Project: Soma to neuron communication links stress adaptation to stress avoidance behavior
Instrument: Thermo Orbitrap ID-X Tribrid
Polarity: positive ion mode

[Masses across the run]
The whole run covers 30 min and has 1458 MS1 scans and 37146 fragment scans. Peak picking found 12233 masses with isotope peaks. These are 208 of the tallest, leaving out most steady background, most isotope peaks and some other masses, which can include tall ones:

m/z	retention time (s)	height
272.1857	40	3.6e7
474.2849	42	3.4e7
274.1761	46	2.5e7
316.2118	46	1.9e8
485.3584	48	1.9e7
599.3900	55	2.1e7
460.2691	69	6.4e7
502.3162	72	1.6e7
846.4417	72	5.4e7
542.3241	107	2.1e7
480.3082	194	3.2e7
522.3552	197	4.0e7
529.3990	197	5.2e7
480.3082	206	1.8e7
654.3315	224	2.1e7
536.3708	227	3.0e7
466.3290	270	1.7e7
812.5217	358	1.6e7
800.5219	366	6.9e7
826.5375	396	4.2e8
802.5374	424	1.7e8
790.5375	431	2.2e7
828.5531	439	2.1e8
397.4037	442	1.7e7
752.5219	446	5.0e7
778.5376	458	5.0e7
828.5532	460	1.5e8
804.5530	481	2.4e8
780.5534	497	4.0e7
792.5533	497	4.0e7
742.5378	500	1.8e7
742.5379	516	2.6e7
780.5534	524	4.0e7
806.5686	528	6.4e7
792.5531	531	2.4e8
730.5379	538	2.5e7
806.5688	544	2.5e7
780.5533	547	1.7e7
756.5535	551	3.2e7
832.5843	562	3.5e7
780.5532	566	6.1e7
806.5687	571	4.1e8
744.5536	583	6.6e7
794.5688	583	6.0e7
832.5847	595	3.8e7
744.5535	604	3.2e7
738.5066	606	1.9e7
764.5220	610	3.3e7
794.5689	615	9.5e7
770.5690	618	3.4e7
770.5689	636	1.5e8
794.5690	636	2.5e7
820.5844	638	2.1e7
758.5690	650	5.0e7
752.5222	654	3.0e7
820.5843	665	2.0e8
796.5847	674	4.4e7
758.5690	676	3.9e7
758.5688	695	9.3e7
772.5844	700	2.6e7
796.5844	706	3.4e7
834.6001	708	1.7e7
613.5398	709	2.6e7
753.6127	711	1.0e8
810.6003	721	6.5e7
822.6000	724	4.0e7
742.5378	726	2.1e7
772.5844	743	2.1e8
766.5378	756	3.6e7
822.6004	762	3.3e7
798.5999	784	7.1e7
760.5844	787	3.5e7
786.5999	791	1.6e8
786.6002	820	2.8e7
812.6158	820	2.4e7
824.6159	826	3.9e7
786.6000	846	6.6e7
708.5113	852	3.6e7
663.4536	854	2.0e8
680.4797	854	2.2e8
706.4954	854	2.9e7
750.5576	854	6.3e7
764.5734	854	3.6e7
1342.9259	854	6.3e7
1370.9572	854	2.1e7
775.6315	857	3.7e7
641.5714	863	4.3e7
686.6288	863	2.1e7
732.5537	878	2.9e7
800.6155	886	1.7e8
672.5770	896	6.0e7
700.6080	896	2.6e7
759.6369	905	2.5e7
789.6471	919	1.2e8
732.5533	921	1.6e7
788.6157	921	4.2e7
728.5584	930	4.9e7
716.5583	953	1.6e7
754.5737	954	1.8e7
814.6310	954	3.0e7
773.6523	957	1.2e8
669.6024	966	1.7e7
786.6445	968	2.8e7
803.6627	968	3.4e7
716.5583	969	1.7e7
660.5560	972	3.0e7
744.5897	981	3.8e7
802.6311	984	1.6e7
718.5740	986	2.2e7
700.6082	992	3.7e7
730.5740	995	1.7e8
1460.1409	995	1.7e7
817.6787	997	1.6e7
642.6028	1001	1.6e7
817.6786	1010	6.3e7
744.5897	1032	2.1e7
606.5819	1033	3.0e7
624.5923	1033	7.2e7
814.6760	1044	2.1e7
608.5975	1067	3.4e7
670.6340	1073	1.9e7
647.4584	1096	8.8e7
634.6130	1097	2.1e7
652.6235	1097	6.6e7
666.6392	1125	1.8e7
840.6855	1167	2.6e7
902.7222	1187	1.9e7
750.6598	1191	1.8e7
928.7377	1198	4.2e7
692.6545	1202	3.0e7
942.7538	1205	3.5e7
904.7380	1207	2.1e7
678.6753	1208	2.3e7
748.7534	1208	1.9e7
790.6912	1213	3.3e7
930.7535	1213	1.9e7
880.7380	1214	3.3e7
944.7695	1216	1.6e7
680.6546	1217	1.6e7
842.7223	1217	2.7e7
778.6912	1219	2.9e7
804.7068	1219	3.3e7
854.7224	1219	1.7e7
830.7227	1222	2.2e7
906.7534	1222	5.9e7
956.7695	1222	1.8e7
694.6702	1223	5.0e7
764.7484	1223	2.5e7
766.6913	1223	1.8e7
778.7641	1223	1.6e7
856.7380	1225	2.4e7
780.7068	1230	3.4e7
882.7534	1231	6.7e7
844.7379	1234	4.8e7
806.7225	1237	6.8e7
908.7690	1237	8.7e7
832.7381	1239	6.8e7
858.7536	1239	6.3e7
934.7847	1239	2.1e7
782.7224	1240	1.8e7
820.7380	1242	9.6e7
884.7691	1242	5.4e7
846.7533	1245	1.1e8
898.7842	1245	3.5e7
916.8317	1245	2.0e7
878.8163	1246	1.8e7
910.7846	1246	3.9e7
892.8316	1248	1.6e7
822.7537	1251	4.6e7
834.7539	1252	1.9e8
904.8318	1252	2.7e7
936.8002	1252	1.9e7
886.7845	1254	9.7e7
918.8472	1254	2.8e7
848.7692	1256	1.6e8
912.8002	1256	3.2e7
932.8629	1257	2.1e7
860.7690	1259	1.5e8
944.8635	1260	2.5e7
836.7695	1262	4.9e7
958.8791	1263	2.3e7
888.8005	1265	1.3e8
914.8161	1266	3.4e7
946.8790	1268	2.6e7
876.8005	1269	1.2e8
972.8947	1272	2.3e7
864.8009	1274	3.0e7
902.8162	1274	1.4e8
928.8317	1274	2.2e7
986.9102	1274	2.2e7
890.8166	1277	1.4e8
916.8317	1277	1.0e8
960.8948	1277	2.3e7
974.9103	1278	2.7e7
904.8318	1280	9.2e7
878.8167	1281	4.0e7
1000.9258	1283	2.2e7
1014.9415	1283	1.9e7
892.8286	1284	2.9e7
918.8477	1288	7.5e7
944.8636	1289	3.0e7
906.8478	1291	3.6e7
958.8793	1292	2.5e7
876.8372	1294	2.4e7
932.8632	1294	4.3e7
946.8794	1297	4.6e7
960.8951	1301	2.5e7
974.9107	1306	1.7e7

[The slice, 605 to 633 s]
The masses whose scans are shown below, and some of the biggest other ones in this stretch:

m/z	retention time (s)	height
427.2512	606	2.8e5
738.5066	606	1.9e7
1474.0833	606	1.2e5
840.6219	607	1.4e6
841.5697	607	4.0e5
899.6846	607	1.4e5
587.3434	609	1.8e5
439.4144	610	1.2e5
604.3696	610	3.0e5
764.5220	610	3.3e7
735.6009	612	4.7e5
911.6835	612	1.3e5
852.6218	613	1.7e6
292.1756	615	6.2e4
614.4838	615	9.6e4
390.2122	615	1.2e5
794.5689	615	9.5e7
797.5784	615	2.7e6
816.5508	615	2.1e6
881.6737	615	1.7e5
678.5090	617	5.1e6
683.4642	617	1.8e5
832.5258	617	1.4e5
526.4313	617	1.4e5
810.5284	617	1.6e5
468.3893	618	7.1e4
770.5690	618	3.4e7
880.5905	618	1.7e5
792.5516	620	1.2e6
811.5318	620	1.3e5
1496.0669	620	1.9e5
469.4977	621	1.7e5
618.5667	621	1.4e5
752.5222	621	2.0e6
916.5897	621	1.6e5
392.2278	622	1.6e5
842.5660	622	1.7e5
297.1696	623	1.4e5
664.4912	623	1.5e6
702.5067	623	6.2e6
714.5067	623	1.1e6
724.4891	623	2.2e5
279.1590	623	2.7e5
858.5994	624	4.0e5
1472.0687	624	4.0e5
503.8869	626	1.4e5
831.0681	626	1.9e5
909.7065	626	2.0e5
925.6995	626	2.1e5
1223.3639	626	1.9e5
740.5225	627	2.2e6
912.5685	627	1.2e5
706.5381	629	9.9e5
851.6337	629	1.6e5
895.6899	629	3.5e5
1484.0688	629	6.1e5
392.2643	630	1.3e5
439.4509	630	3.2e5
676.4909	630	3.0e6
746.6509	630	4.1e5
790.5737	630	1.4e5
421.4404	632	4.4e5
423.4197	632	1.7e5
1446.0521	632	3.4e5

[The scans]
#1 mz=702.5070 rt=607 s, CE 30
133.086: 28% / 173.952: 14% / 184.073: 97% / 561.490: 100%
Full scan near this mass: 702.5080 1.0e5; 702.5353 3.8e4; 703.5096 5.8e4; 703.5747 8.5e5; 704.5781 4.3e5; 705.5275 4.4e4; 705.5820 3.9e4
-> Composition C38H73NO8P+; not identified further. Estimated probability 0.96. Class: Glycerophospholipids.

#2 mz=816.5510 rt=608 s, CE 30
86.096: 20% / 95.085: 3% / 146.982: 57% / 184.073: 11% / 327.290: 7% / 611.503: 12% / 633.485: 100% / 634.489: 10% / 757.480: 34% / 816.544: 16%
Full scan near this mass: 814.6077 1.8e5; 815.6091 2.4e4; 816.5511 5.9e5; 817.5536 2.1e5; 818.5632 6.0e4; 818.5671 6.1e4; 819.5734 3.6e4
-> Ion C45H80NNaO8P+, likely [M+Na]+ of C45H80NO8P; structure open. Estimated probability 0.84. Class: Glycerophospholipids.

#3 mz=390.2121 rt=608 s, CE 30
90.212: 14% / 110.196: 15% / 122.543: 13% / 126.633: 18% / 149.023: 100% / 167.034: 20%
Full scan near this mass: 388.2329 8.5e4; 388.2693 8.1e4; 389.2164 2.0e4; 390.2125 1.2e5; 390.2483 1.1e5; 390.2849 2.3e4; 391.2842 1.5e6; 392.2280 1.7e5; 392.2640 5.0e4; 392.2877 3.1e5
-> Tentative composition C18H32NO8+. This scan alone may not settle the call. Estimated probability 0.71. The spectrum may be mixed.

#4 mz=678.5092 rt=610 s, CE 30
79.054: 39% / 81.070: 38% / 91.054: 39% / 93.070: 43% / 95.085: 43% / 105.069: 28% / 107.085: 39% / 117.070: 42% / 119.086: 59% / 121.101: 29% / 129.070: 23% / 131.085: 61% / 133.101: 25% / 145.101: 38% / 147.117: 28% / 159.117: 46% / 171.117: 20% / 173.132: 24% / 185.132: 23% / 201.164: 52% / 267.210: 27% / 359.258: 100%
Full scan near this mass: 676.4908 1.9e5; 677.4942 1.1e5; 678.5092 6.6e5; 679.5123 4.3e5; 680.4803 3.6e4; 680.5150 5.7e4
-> Tentative composition C43H68NO5+.

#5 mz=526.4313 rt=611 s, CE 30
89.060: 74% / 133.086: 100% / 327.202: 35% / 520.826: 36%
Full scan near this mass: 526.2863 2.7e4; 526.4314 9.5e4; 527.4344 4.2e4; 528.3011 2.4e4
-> Tentative composition C27H60NO8+. Estimated probability 0.62.

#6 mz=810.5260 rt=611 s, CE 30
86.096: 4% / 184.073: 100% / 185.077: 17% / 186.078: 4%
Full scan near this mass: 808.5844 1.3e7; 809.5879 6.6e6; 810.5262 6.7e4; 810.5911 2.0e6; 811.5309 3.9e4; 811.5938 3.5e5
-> Composition C44H77NO10P+; not identified further. Estimated probability 1.00. Class: Glycerophospholipids.
Chance of each structure:
  CCCCCCCCCCCCCCCC(=O)OCC(COP(=O)([O-])OCC[N+](C)(C)C)OC(=O)CCCC=CCC1C=CC(=O)C1=CC1OC1CCCCC as [M+H]+: 0.10
  CCCCCC(=O)C=CC=CCCCCCCCC(=O)OCC(COP(=O)(O)OCC[N+](C)(C)C)OC(=O)CCCCCCCCc1oc(CCC)c(C)c1C as [M+H]+: 0.09
  CCC=CCC(O)C=CC=CCCCCCCCC(=O)OC(COC(=O)CCCCCCCCc1oc(CCC)c(C)c1C)COP(=O)(O)OCC[N+](C)(C)C as [M+H]+: 0.07
  CCC=CCC=CC=CC(O)CCCCCCCC(=O)OC(COC(=O)CCCCCCCCc1oc(CCC)c(C)c1C)COP(=O)(O)OCC[N+](C)(C)C as [M+H]+: 0.07
  CCCCCC=CC=CC(=O)CCCCCCCC(=O)OCC(COP(=O)(O)OCC[N+](C)(C)C)OC(=O)CCCCCCCCc1oc(CCC)c(C)c1C as [M+H]+: 0.07
  not listed: 0.60

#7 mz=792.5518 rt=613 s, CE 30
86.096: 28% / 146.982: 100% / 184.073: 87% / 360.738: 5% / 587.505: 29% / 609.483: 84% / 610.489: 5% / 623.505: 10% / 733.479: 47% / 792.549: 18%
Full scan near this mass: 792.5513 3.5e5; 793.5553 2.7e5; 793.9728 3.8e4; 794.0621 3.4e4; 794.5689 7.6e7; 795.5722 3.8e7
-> Losses from the precursor: C3H9N to 733.479. Tentative composition C43H80NNaO8P+. Estimated probability 0.57.

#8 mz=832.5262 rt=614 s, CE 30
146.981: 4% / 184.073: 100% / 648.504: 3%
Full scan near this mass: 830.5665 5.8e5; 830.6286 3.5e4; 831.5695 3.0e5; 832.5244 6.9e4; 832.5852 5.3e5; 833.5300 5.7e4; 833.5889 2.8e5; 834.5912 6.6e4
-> Appears at about the same time as scan 2, and the two masses fit one molecule, C45H80NO8P, as [M+Na]+ there and [M+K]+ here. The ion is then C45H80KNO8P+.

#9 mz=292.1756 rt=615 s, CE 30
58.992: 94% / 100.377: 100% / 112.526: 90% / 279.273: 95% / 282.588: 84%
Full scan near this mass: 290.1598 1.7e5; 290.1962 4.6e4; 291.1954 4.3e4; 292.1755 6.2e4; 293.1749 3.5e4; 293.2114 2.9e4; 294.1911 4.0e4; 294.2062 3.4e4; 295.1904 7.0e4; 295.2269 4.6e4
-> Tentative composition C13H26NO6+. This ion alone may not settle the call. Some main peaks are unassigned, so the spectrum may be mixed.

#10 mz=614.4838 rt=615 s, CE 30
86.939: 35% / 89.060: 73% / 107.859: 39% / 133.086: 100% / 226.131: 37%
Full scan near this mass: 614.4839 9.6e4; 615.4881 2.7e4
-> Fragment formulas: 133.086 C6H13O3+, 89.060 C4H9O2+. Ion C31H68NO10+, likely [M+NH4]+ of C31H64O10; structure open. Estimated probability 0.72.
Chance of each structure for C31H64O10 [M+NH4]+:
  CCCCCCCCCCCCCOCCOCCOCCOCCOCCOCCOCCOCCOCCO: 0.18
  not listed: 0.82

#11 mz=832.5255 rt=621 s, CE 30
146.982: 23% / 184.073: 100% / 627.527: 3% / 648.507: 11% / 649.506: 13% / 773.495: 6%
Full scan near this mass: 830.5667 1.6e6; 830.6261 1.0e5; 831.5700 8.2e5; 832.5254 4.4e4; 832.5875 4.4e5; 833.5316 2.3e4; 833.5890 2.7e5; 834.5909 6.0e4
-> This mass peaks at the same time as that of scan 2, and the two masses fit one molecule, C45H80NO8P, as [M+Na]+ there and [M+K]+ here. The ion is then C45H80KNO8P+.

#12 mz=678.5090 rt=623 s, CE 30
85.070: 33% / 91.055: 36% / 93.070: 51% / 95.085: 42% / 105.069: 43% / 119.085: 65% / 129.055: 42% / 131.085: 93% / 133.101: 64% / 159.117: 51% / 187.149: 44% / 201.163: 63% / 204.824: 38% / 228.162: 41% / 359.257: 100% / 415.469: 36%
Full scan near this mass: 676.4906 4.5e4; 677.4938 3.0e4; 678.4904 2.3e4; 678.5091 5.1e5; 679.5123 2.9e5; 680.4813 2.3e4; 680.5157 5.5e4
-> Fragments: 359.257 C23H35O3+, 131.085 C10H11+, 119.085 C9H11+. Tentative composition C43H68NO5+.

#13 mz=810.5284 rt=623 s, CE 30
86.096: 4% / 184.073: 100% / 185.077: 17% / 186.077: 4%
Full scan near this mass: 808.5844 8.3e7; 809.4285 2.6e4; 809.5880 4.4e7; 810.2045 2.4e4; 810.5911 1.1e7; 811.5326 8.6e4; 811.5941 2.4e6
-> Composition C44H77NO10P+; not identified further. Estimated probability 1.00. Class: Glycerophospholipids.
Chance of each structure:
  CCCCCCCCCCCCCCCC(=O)OCC(COP(=O)([O-])OCC[N+](C)(C)C)OC(=O)CCCC=CCC1C=CC(=O)C1=CC1OC1CCCCC as [M+H]+: 0.10
  CCCCCC(=O)C=CC=CCCCCCCCC(=O)OCC(COP(=O)(O)OCC[N+](C)(C)C)OC(=O)CCCCCCCCc1oc(CCC)c(C)c1C as [M+H]+: 0.09
  CCC=CCC(O)C=CC=CCCCCCCCC(=O)OC(COC(=O)CCCCCCCCc1oc(CCC)c(C)c1C)COP(=O)(O)OCC[N+](C)(C)C as [M+H]+: 0.07
  CCC=CCC=CC=CC(O)CCCCCCCC(=O)OC(COC(=O)CCCCCCCCc1oc(CCC)c(C)c1C)COP(=O)(O)OCC[N+](C)(C)C as [M+H]+: 0.07
  CCCCCC=CC=CC(=O)CCCCCCCC(=O)OCC(COP(=O)(O)OCC[N+](C)(C)C)OC(=O)CCCCCCCCc1oc(CCC)c(C)c1C as [M+H]+: 0.07
  not listed: 0.60

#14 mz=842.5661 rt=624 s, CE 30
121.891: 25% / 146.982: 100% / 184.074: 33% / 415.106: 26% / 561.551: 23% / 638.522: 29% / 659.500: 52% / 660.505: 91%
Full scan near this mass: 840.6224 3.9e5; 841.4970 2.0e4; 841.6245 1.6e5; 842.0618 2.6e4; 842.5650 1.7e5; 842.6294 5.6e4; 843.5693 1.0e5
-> Ion C47H82NNaO8P+, likely [M+Na]+ of C47H82NO8P; structure open. Estimated probability 0.90. Class: Glycerophospholipids. This scan alone may not settle the call.

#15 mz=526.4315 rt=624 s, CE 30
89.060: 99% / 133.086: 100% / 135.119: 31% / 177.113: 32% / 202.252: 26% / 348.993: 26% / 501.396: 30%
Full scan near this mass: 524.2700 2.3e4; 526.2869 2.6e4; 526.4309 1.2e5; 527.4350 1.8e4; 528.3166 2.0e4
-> Tentative composition C27H60NO8+. Estimated probability 0.52.

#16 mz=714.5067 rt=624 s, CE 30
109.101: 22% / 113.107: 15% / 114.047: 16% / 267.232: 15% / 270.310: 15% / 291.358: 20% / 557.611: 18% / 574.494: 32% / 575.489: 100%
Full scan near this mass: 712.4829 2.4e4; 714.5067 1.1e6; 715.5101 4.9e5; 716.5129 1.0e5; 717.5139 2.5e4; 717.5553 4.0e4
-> Fragment formulas: 574.494 C33H69NO4P+, 267.232 C17H31O2+, 109.101 C8H13+. Tentative composition C39H73NO8P+. Estimated probability 0.69.

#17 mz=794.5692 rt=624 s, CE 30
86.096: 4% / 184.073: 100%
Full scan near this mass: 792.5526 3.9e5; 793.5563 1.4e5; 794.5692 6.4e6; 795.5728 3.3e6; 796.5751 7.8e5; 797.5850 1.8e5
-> This mass peaks at the same time as that of scan 2, and the two masses fit one molecule, C45H80NO8P, as [M+Na]+ there and [M+H]+ here. The ion is then C45H81NO8P+.

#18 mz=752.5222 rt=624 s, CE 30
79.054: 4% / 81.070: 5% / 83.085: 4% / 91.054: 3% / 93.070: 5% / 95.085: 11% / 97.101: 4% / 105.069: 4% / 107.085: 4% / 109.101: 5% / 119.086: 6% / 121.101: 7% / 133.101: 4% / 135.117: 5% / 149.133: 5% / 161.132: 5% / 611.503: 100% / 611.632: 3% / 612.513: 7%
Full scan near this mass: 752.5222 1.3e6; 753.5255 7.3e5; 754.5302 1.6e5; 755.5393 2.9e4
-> PE 37:5, C42H74NO8P, [M+H]+; phosphatidylethanolamine by its class-specific fragments.

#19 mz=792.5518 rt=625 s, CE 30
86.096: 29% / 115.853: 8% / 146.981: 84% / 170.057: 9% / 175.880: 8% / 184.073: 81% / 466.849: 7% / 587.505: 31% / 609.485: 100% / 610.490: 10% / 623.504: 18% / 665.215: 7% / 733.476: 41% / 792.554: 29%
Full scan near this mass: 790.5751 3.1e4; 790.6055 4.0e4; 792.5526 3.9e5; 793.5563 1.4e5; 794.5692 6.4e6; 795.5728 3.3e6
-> Losses from the precursor: C3H9N to 733.476. Tentative composition C43H80NNaO8P+. Estimated probability 0.57.

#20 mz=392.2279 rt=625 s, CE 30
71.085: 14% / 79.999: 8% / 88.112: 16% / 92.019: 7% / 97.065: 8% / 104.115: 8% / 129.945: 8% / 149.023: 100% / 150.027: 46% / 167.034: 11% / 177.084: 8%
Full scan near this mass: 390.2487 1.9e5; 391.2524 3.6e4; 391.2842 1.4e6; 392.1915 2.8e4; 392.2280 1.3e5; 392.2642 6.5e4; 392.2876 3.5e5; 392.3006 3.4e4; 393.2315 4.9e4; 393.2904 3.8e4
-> [M+NH4]+ of C18H30O8; a weak lead is CCC=CCC1C(CC(=O)O)CCC1OC1OC(CO)C(O)C(O)C1O or something close to it. The call may need more than this one scan. Estimated probability 0.51. The spectrum may be mixed.
Chance of each structure for C18H30O8 [M+NH4]+:
  CCC=CCC1C(CC(=O)O)CCC1OC1OC(CO)C(O)C(O)C1O: 0.27
  CCC=CCC1CCC(OC2OC(CO)C(O)C(O)C2O)C1CC(=O)O: 0.04
  not listed: 0.69

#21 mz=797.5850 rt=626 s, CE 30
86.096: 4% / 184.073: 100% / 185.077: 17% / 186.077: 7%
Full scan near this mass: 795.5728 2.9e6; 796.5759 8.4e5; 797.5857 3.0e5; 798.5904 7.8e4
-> Tentative composition C45H83NO8P+.

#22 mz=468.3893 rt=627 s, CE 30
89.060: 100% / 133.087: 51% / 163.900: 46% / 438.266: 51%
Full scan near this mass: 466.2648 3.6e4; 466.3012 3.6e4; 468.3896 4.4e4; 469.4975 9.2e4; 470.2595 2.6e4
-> Ion C24H54NO7+, likely [M+NH4]+ of C24H50O7; structure open. This scan alone may not settle the call. Estimated probability 0.92.
Chance of each structure for C24H50O7 [M+NH4]+:
  Hexaethylene glycol monododecyl ether, CCCCCCCCCCCCOCCOCCOCCOCCOCCOCCO: 0.42
  not listed: 0.58

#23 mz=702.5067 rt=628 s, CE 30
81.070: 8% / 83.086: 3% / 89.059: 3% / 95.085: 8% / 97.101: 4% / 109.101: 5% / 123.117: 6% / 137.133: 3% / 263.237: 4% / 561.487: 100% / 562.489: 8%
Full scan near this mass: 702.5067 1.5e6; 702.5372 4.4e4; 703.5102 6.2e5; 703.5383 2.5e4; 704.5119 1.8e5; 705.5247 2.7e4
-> phosphatidylethanolamine; PE 33:2; C38H72NO8P; [M+H]+. Only the total of carbons and double bonds is known.

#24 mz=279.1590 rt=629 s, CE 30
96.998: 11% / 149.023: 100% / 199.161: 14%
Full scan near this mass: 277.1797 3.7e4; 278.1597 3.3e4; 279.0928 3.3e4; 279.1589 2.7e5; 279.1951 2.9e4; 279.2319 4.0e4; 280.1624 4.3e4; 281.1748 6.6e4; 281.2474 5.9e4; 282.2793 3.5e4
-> Composition C16H23O4+; not identified further. Estimated probability 0.93. Class: Benzene and substituted derivatives.
Chance of each structure for C16H22O4 [M+H]+:
  Dibutyl phthalate, CCCCOC(=O)c1ccccc1C(=O)OCCCC: 0.26
  Diisobutyl phthalate, CC(C)COC(=O)c1ccccc1C(=O)OCC(C)C: 0.04
  Octyl hydrogen phthalate, CCCCCCCCOC(=O)c1ccccc1C(=O)O: 0.04
  not listed: 0.66

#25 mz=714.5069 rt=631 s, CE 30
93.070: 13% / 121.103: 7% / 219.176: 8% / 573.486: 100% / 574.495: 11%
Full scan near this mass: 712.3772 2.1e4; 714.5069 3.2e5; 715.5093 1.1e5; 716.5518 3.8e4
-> Level 3: PE 34:3 | C39H72NO8P | [M+H]+. Sum composition; the individual chains are not resolved.

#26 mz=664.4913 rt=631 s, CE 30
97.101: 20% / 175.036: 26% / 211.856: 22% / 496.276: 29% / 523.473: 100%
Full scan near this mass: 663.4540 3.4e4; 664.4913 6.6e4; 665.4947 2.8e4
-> Assigned ions: 175.036 C3H12O6P+, 97.101 C7H13+. PE 30:0, C35H70NO8P, [M+H]+; phosphatidylethanolamine by its class-specific fragments.

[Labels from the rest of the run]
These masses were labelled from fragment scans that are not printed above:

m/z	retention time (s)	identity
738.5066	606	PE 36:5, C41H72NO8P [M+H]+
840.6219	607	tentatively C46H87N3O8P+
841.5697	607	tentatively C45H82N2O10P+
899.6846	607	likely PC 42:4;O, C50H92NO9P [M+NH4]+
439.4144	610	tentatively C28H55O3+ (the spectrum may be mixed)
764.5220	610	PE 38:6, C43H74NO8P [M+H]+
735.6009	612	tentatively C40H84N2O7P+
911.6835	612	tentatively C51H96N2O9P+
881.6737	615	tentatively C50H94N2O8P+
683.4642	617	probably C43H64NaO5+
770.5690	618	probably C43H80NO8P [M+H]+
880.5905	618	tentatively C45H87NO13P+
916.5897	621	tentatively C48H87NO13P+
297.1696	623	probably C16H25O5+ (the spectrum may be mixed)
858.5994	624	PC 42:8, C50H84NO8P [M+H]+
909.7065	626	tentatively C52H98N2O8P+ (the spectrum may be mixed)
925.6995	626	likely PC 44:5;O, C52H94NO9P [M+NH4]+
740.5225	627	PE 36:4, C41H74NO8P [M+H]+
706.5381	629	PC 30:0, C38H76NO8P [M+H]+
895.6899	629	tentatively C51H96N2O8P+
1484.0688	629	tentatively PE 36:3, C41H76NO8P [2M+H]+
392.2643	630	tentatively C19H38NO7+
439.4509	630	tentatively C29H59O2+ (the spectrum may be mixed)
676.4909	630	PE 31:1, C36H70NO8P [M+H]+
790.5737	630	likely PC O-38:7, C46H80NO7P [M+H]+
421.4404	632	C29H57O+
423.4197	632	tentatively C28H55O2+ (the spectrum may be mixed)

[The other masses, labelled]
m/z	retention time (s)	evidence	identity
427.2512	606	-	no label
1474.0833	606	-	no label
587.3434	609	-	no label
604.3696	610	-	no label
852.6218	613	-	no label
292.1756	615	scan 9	tentatively C13H26NO6+ (the spectrum may be mixed)
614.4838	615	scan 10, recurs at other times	probably C31H64O10 [M+NH4]+ (perhaps background, or a peak's tail)
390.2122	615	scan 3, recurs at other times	tentatively C18H32NO8+ (the spectrum may be mixed) (perhaps background, or a peak's tail)
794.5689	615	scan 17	probably C45H80NO8P [M+H]+
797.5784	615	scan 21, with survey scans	probably an isotope peak of 794.5689
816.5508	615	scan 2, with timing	probably [M+Na]+ of the molecule that gives 794.5689 (C45H80NO8P)
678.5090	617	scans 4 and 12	tentatively C43H68NO5+
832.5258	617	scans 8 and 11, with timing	probably [M+K]+ of the molecule that gives 794.5689 (C45H80NO8P)
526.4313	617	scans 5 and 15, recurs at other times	tentatively C27H60NO8+ (perhaps background, or a peak's tail)
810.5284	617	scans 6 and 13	C44H77NO10P+
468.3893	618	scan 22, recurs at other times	probably C24H50O7 [M+NH4]+ (perhaps background, or a peak's tail)
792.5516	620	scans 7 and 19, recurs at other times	tentatively C43H80NNaO8P+ (perhaps background, or a peak's tail)
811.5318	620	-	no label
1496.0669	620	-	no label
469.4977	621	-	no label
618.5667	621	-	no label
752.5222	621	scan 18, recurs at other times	PE 37:5, C42H74NO8P [M+H]+ (perhaps background, or a peak's tail)
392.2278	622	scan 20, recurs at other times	tentatively CCC=CCC1C(CC(=O)O)CCC1OC1OC(CO)C(O)C(O)C1O or an isomer, C18H30O8 [M+NH4]+ (the spectrum may be mixed) (perhaps background, or a peak's tail)
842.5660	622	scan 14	probably C47H82NO8P [M+Na]+
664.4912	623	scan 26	PE 30:0, C35H70NO8P [M+H]+
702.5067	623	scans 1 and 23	PE 33:2, C38H72NO8P [M+H]+
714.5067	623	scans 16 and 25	PE 34:3, C39H72NO8P [M+H]+
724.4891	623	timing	probably [M+Na]+ of the molecule that gives 702.5067 (PE 33:2)
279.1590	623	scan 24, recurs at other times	C16H23O4+ (perhaps background, or a peak's tail)
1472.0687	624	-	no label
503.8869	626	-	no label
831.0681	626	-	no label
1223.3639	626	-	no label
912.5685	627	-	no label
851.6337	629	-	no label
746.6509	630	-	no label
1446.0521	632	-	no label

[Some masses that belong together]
- At 615 s, 3 masses probably come from one molecule, C45H80NO8P: 794.5689 [M+H]+, 816.5508 [M+Na]+ and 832.5258 [M+K]+.
- At 623 s, 2 masses probably come from one molecule, PE 33:2 (C38H72NO8P): 702.5067 [M+H]+ and 724.4891 [M+Na]+.